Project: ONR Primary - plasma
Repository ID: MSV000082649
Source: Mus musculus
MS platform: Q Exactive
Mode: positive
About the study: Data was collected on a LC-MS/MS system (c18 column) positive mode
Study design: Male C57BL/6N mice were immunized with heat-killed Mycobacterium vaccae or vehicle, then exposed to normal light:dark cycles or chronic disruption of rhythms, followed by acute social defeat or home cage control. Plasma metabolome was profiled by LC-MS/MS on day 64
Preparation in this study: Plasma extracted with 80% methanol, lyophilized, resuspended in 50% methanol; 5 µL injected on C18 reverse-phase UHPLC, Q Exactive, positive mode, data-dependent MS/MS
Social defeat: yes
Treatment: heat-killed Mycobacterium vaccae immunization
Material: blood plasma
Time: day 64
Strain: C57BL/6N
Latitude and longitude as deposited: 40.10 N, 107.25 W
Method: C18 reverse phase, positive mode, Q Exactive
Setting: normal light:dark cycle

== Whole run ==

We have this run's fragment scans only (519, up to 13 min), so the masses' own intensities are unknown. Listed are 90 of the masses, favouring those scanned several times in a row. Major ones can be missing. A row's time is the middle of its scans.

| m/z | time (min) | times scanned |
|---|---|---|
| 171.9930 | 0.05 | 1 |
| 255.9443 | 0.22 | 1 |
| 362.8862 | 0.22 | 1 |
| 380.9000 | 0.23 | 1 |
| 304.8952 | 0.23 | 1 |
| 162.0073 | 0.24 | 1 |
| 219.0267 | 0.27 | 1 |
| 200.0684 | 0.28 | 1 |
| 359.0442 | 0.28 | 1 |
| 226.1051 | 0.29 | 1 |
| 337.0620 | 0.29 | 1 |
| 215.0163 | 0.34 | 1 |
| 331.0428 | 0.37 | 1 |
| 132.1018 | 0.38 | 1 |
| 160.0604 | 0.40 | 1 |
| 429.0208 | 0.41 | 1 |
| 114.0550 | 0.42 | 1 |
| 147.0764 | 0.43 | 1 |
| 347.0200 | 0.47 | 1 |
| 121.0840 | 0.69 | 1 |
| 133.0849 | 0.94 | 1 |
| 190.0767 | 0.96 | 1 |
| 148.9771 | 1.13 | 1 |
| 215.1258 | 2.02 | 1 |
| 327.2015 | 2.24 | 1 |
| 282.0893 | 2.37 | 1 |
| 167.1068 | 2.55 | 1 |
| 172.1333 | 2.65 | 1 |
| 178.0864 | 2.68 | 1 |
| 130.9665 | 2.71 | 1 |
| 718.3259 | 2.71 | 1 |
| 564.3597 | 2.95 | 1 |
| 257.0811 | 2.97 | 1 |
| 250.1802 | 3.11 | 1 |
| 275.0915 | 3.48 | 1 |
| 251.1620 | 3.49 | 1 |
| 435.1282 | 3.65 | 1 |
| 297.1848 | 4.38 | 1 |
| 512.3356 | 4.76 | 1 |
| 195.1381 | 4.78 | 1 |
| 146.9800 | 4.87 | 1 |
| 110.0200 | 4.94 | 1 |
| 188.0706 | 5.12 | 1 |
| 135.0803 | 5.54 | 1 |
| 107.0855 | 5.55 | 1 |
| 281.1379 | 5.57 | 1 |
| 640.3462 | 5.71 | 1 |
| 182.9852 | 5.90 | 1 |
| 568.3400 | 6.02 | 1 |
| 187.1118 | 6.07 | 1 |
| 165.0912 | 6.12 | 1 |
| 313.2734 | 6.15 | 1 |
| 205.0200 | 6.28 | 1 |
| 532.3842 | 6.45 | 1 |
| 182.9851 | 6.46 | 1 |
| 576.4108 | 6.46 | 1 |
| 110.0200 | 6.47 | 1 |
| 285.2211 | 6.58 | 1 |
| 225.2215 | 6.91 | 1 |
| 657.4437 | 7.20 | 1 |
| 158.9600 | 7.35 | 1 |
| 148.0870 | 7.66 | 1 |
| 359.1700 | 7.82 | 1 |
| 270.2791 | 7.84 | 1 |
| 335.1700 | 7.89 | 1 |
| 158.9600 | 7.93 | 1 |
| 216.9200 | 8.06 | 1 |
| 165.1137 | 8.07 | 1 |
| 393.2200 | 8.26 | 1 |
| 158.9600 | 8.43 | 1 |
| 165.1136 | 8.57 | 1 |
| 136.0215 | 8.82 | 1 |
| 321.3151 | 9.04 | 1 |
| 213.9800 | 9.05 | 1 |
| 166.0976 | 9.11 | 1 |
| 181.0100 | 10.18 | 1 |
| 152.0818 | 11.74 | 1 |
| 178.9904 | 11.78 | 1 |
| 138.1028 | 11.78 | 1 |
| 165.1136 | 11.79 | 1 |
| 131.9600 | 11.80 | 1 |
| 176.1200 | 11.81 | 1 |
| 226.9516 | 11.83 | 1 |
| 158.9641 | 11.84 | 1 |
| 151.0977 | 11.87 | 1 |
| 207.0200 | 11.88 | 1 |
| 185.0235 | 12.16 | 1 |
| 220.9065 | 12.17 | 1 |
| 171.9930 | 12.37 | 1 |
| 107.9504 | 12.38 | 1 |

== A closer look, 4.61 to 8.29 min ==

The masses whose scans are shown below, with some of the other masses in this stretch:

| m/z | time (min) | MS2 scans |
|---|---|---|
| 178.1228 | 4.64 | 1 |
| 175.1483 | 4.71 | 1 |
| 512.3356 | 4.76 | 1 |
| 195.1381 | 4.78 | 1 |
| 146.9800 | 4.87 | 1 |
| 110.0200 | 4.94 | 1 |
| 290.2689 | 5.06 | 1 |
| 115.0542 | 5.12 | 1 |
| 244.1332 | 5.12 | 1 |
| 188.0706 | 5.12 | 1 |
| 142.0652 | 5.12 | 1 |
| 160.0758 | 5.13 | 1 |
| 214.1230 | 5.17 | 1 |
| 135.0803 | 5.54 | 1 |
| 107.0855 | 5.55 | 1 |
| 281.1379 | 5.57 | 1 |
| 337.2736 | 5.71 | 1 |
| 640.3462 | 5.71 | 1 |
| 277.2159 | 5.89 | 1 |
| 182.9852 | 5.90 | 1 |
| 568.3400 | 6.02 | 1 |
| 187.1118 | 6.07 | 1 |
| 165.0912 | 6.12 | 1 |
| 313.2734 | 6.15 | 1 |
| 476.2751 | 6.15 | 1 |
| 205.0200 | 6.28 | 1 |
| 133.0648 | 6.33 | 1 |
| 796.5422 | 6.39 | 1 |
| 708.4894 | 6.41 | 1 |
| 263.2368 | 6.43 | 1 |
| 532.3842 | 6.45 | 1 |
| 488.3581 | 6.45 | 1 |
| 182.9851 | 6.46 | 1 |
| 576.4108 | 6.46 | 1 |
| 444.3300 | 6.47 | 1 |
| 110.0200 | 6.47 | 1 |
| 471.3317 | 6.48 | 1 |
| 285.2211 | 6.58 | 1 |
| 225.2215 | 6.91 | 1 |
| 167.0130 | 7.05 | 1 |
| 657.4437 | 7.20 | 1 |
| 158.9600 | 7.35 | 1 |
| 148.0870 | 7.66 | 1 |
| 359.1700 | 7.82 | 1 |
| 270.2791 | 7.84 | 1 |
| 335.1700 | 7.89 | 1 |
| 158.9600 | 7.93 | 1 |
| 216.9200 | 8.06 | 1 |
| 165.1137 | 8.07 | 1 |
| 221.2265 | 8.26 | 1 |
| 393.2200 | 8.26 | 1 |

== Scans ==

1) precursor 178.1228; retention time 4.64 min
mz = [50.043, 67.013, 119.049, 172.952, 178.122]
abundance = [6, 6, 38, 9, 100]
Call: Composition C11H16NO+; not identified further.
Peak formulas, by exact mass: 119.049 C8H7O+; 178.122 C11H16NO+ precursor

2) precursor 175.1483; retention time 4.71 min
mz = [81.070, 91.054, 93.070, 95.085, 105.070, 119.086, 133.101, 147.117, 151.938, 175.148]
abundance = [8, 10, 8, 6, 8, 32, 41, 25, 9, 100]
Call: Composition C13H19+; not identified further.
Peak formulas, by exact mass: 81.070 C6H9+; 91.054 C7H7+; 93.070 C7H9+; 95.085 C7H11+; 105.070 C8H9+; 119.086 C9H11+; 133.101 C10H13+; 147.117 C11H15+; 175.148 C13H19+ precursor

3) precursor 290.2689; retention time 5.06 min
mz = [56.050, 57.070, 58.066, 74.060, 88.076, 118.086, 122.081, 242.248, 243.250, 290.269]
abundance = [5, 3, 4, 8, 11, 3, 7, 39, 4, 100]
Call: C16H36NO3+; most likely C16H35NO3 as [M+H]+. No structure assigned. Likely class: Organonitrogen compounds.
Peak formulas, by exact mass: 56.050 C3H6N+; 57.070 C4H9+; 58.066 C3H8N+; 74.060 C3H8NO+; 88.076 C4H10NO+; 118.086 C5H12NO2+; 122.081 C4H12NO3+; 242.248 C15H32NO+; 290.269 C16H36NO3+ precursor
Possible structures for C16H35NO3 [M+H]+ (probability): N,N-bis(2-hydroxyethyl)dodecan-1-amine oxide, CCCCCCCCCCCC[N+]([O-])(CCO)CCO: 0.49; other: 0.51

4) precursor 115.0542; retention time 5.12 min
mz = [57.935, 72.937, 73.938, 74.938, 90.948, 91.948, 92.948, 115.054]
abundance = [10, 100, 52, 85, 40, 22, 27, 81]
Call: Composition C9H7+; not identified further. Possibly formed in the source. Much of the strong signal is not assigned to this ion.

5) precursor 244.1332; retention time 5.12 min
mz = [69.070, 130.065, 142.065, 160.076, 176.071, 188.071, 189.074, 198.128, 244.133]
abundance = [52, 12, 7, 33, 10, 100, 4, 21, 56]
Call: C15H18NO2+; most likely C15H17NO2 as [M+H]+. No structure assigned. Likely class: Indoles and derivatives.
Peak formulas, by exact mass: 69.070 C5H9+; 130.065 C9H8N+; 142.065 C10H8N+; 160.076 C10H10NO+; 176.071 C10H10NO2+; 188.071 C11H10NO2+; 198.128 C14H16N+; 244.133 C15H18NO2+ precursor
Possible structures for C15H17NO2 [M+H]+ (probability): Monaprenylindole A, CC(C)=CCc1ccc2c(CC(=O)O)c[nH]c2c1: 0.10; CC(C)=CCOC(=O)Cc1c[nH]c2ccccc12 (in silico): 0.06; other: 0.84

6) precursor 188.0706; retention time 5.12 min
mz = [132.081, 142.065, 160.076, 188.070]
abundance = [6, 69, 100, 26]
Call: Composition C11H10NO2+; not identified further.
Peak formulas, by exact mass: 132.081 C9H10N+; 142.065 C10H8N+; 160.076 C10H10NO+; 188.070 C11H10NO2+ precursor

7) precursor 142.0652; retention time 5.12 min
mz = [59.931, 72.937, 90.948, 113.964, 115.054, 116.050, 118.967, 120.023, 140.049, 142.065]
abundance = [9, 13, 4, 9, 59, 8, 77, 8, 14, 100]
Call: Composition C10H8N+; not identified further.

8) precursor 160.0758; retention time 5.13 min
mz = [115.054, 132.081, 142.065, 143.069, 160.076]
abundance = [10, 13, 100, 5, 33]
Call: Composition C10H10NO+; not identified further.
Peak formulas, by exact mass: 115.054 C9H7+; 132.081 C9H10N+; 142.065 C10H8N+; 160.076 C10H10NO+ precursor

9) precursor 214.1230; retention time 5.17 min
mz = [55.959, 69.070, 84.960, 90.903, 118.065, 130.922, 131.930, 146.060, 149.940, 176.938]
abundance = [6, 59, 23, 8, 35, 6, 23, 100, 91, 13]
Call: Composition C14H16NO+; not identified further.
Peak formulas, by exact mass: 69.070 C5H9+; 118.065 C8H8N+; 146.060 C9H8NO+
Possible structures for C14H15NO [M+H]+ (probability): 1-(3-methylbut-2-enyl)indole-3-carbaldehyde, CC(C)=CCn1cc(C=O)c2ccccc21: 0.40; 1-(2-methylbut-3-en-2-yl)indole-3-carbaldehyde, C=CC(C)(C)n1cc(C=O)c2ccccc21: 0.14; other: 0.46

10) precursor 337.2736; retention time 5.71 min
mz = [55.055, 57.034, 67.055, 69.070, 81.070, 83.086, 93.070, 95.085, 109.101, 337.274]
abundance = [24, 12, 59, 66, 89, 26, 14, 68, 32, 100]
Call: A weak lead: MG 18:2, C21H38O4, [M+H-H2O]+.
Peak formulas, by exact mass: 55.055 C4H7+; 57.034 C3H5O+; 67.055 C5H7+; 69.070 C5H9+; 81.070 C6H9+; 83.086 C6H11+; 93.070 C7H9+; 95.085 C7H11+; 109.101 C8H13+; 337.274 C21H37O3+ precursor

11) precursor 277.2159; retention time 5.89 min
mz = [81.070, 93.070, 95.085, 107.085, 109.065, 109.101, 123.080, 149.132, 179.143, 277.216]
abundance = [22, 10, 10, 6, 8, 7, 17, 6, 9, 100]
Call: [M+H-H2O]+ of C18H30O3; best candidate, uncertain: 3,4-Dimethyl-5-pentyl-2-furanheptanoic acid, CCCCCc1oc(CCCCCCC(=O)O)c(C)c1C. Likely class: Hydroxy acids and derivatives.
Peak formulas, by exact mass: 81.070 C6H9+; 93.070 C7H9+; 95.085 C7H11+; 107.085 C8H11+; 109.065 C7H9O+; 109.101 C8H13+; 123.080 C8H11O+; 149.132 C11H17+; 179.143 C12H19O+; 277.216 C18H29O2+ precursor
Possible structures for C18H30O3 [M+H-H2O]+ (probability): 3,4-Dimethyl-5-pentyl-2-furanheptanoic acid, CCCCCc1oc(CCCCCCC(=O)O)c(C)c1C: 0.57; other: 0.43

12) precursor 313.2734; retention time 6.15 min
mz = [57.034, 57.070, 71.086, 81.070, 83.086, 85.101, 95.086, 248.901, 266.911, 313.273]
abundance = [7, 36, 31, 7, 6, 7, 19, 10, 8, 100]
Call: A weak lead: MG 16:0, C19H38O4, [M+H-H2O]+.
Peak formulas, by exact mass: 57.034 C3H5O+; 57.070 C4H9+; 71.086 C5H11+; 81.070 C6H9+; 83.086 C6H11+; 85.101 C6H13+; 95.086 C7H11+; 313.273 C19H37O3+ precursor

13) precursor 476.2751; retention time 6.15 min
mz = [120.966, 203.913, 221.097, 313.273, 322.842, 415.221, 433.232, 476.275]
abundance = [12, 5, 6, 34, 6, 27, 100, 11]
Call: A weak lead: LPE 16:0, C21H44NO7P, [M+Na]+.
Peak formulas, by exact mass: 313.273 C19H37O3+; 415.221 C19H37NaO6P+; 433.232 C19H39NaO7P+; 476.275 C21H44NNaO7P+ precursor

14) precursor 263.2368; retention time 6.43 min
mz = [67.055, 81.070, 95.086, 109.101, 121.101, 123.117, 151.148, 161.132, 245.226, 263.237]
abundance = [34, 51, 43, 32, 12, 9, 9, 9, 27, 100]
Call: Composition C18H31O+; not identified further. Likely class: Fatty Acyls.
Peak formulas, by exact mass: 67.055 C5H7+; 81.070 C6H9+; 95.086 C7H11+; 109.101 C8H13+; 121.101 C9H13+; 123.117 C9H15+; 151.148 C11H19+; 161.132 C12H17+; 245.226 C18H29+; 263.237 C18H31O+ precursor

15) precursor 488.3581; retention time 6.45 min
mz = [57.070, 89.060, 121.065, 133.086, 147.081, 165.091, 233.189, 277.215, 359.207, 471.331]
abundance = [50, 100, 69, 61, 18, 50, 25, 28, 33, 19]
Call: Likely CC(C)(C)CC(C)(C)c1ccc(OCCOCCOCCOCCOCCOCCO)cc1 (C26H46O7, [M+NH4]+). Likely class: Benzene and substituted derivatives.
Peak formulas, by exact mass: 57.070 C4H9+ (*C(C)(C)C); 121.065 C8H9O+; 147.081 C10H11O+; 165.091 C10H13O2+; 233.189 C16H25O+ (*CCOc1ccc(C(C)(C)CC(C)(C)C)cc1); 359.207 C18H31O7+ (*c1ccc(OCCOCCOCCOCCOCCOCCO)cc1); 471.331 C26H47O7+
Possible structures for C26H46O7 [M+NH4]+ (probability): CC(C)(C)CC(C)(C)c1ccc(OCCOCCOCCOCCOCCOCCO)cc1: 0.78; other: 0.22

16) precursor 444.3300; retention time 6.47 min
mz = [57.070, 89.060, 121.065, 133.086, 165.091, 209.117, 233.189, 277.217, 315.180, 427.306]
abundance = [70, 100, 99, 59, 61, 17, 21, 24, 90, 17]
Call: Likely CC(C)(C)CC(C)(C)c1ccc(OCCOCCOCCOCCOCCO)cc1 (C24H42O6, [M+NH4]+). Likely class: Benzene and substituted derivatives.
Peak formulas, by exact mass: 57.070 C4H9+ (*C(C)(C)C); 121.065 C8H9O+; 165.091 C10H13O2+; 209.117 C12H17O3+; 233.189 C16H25O+ (*CCOc1ccc(C(C)(C)CC(C)(C)C)cc1); 315.180 C16H27O6+ (*c1ccc(OCCOCCOCCOCCOCCO)cc1); 427.306 C24H43O6+
Possible structures for C24H42O6 [M+NH4]+ (probability): CC(C)(C)CC(C)(C)c1ccc(OCCOCCOCCOCCOCCO)cc1: 0.77; other: 0.23

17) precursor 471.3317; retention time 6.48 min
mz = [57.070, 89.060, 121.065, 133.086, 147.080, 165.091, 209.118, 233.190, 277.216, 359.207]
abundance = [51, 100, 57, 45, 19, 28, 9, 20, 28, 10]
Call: Appears at about the same time as scan 15, and the two masses fit one molecule, C26H46O7, as [M+NH4]+ there and [M+H]+ here. Likely CC(C)(C)CC(C)(C)c1ccc(OCCOCCOCCOCCOCCOCCO)cc1 (C26H46O7, [M+H]+). Likely class: Benzene and substituted derivatives.
Peak formulas, by exact mass: 57.070 C4H9+ (*C(C)(C)C); 121.065 C8H9O+; 147.080 C10H11O+; 165.091 C10H13O2+; 233.190 C16H25O+ (*CCOc1ccc(C(C)(C)CC(C)(C)C)cc1); 277.216 C18H29O2+ (*CCOCCOc1ccc(C(C)(C)CC(C)(C)C)cc1); 359.207 C18H31O7+ (*c1ccc(OCCOCCOCCOCCOCCOCCO)cc1)
Possible structures for C26H46O7 [M+H]+ (probability): CC(C)(C)CC(C)(C)c1ccc(OCCOCCOCCOCCOCCOCCO)cc1: 0.77; other: 0.23

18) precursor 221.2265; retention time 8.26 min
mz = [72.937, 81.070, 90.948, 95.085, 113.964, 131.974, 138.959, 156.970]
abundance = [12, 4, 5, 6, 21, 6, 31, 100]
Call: Tentative composition C16H29+. This spectrum alone may not be enough to confirm it. Much of the strong signal is not assigned to this ion.

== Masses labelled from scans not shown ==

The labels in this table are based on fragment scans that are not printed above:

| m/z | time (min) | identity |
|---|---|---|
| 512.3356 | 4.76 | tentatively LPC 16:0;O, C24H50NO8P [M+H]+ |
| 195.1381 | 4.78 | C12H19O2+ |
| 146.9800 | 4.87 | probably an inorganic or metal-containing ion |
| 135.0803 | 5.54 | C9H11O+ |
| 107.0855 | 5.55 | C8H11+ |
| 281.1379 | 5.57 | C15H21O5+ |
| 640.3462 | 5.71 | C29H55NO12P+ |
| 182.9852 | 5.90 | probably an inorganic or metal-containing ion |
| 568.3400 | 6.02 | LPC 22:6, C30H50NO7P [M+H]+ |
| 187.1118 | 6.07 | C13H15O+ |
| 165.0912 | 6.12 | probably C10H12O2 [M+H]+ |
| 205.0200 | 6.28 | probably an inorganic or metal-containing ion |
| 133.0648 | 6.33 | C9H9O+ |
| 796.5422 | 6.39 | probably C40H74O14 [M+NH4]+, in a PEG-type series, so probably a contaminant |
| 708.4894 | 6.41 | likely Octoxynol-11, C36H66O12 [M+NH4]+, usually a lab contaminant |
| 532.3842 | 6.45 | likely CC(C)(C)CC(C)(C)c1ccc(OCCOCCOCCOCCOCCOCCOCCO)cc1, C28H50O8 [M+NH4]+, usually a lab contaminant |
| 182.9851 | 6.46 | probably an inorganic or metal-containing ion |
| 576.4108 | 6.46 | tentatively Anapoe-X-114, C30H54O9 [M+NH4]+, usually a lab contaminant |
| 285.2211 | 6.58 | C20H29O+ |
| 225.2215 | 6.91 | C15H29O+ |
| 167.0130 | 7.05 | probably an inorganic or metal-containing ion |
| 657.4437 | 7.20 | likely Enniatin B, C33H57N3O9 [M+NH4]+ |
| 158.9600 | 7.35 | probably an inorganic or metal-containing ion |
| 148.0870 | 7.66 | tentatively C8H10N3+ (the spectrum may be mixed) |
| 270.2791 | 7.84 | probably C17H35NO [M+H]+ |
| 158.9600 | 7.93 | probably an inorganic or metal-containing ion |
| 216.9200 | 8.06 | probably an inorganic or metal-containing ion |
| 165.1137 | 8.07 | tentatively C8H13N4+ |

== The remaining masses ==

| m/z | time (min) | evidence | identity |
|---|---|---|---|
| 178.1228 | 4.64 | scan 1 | C11H16NO+ |
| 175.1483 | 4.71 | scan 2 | C13H19+ |
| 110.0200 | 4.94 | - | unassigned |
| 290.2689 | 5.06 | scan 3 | probably C16H35NO3 [M+H]+ |
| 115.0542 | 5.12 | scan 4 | probably C9H7+ (the spectrum may be mixed) |
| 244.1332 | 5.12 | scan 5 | probably C15H17NO2 [M+H]+ |
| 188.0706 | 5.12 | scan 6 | C11H10NO2+ |
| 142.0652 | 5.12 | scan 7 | probably C10H8N+ |
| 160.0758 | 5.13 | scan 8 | C10H10NO+ |
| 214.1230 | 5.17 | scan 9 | C14H16NO+ |
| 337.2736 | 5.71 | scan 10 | tentatively MG 18:2, C21H38O4 [M+H-H2O]+ |
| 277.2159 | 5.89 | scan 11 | tentatively 3,4-Dimethyl-5-pentyl-2-furanheptanoic acid, C18H30O3 [M+H-H2O]+ |
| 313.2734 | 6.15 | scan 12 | tentatively MG 16:0, C19H38O4 [M+H-H2O]+ |
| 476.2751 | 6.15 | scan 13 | tentatively LPE 16:0, C21H44NO7P [M+Na]+ |
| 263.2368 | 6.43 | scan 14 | C18H31O+ |
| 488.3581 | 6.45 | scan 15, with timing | probably [M+NH4]+ of the molecule that gives 471.3317 (C26H46O7), usually a lab contaminant |
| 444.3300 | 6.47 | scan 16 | likely CC(C)(C)CC(C)(C)c1ccc(OCCOCCOCCOCCOCCO)cc1, C24H42O6 [M+NH4]+, usually a lab contaminant |
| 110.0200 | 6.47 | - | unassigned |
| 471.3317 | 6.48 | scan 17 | likely CC(C)(C)CC(C)(C)c1ccc(OCCOCCOCCOCCOCCOCCO)cc1, C26H46O7 [M+H]+, usually a lab contaminant |
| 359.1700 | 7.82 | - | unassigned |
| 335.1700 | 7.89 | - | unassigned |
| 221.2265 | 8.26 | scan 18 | tentatively C16H29+ (the spectrum may be mixed) |
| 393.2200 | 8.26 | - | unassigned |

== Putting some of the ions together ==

- At 6.48 min, 2 masses probably come from one molecule, likely CC(C)(C)CC(C)(C)c1ccc(OCCOCCOCCOCCOCCOCCO)cc1 (C26H46O7), usually a lab contaminant: 471.3317 [M+H]+ and 488.3581 [M+NH4]+.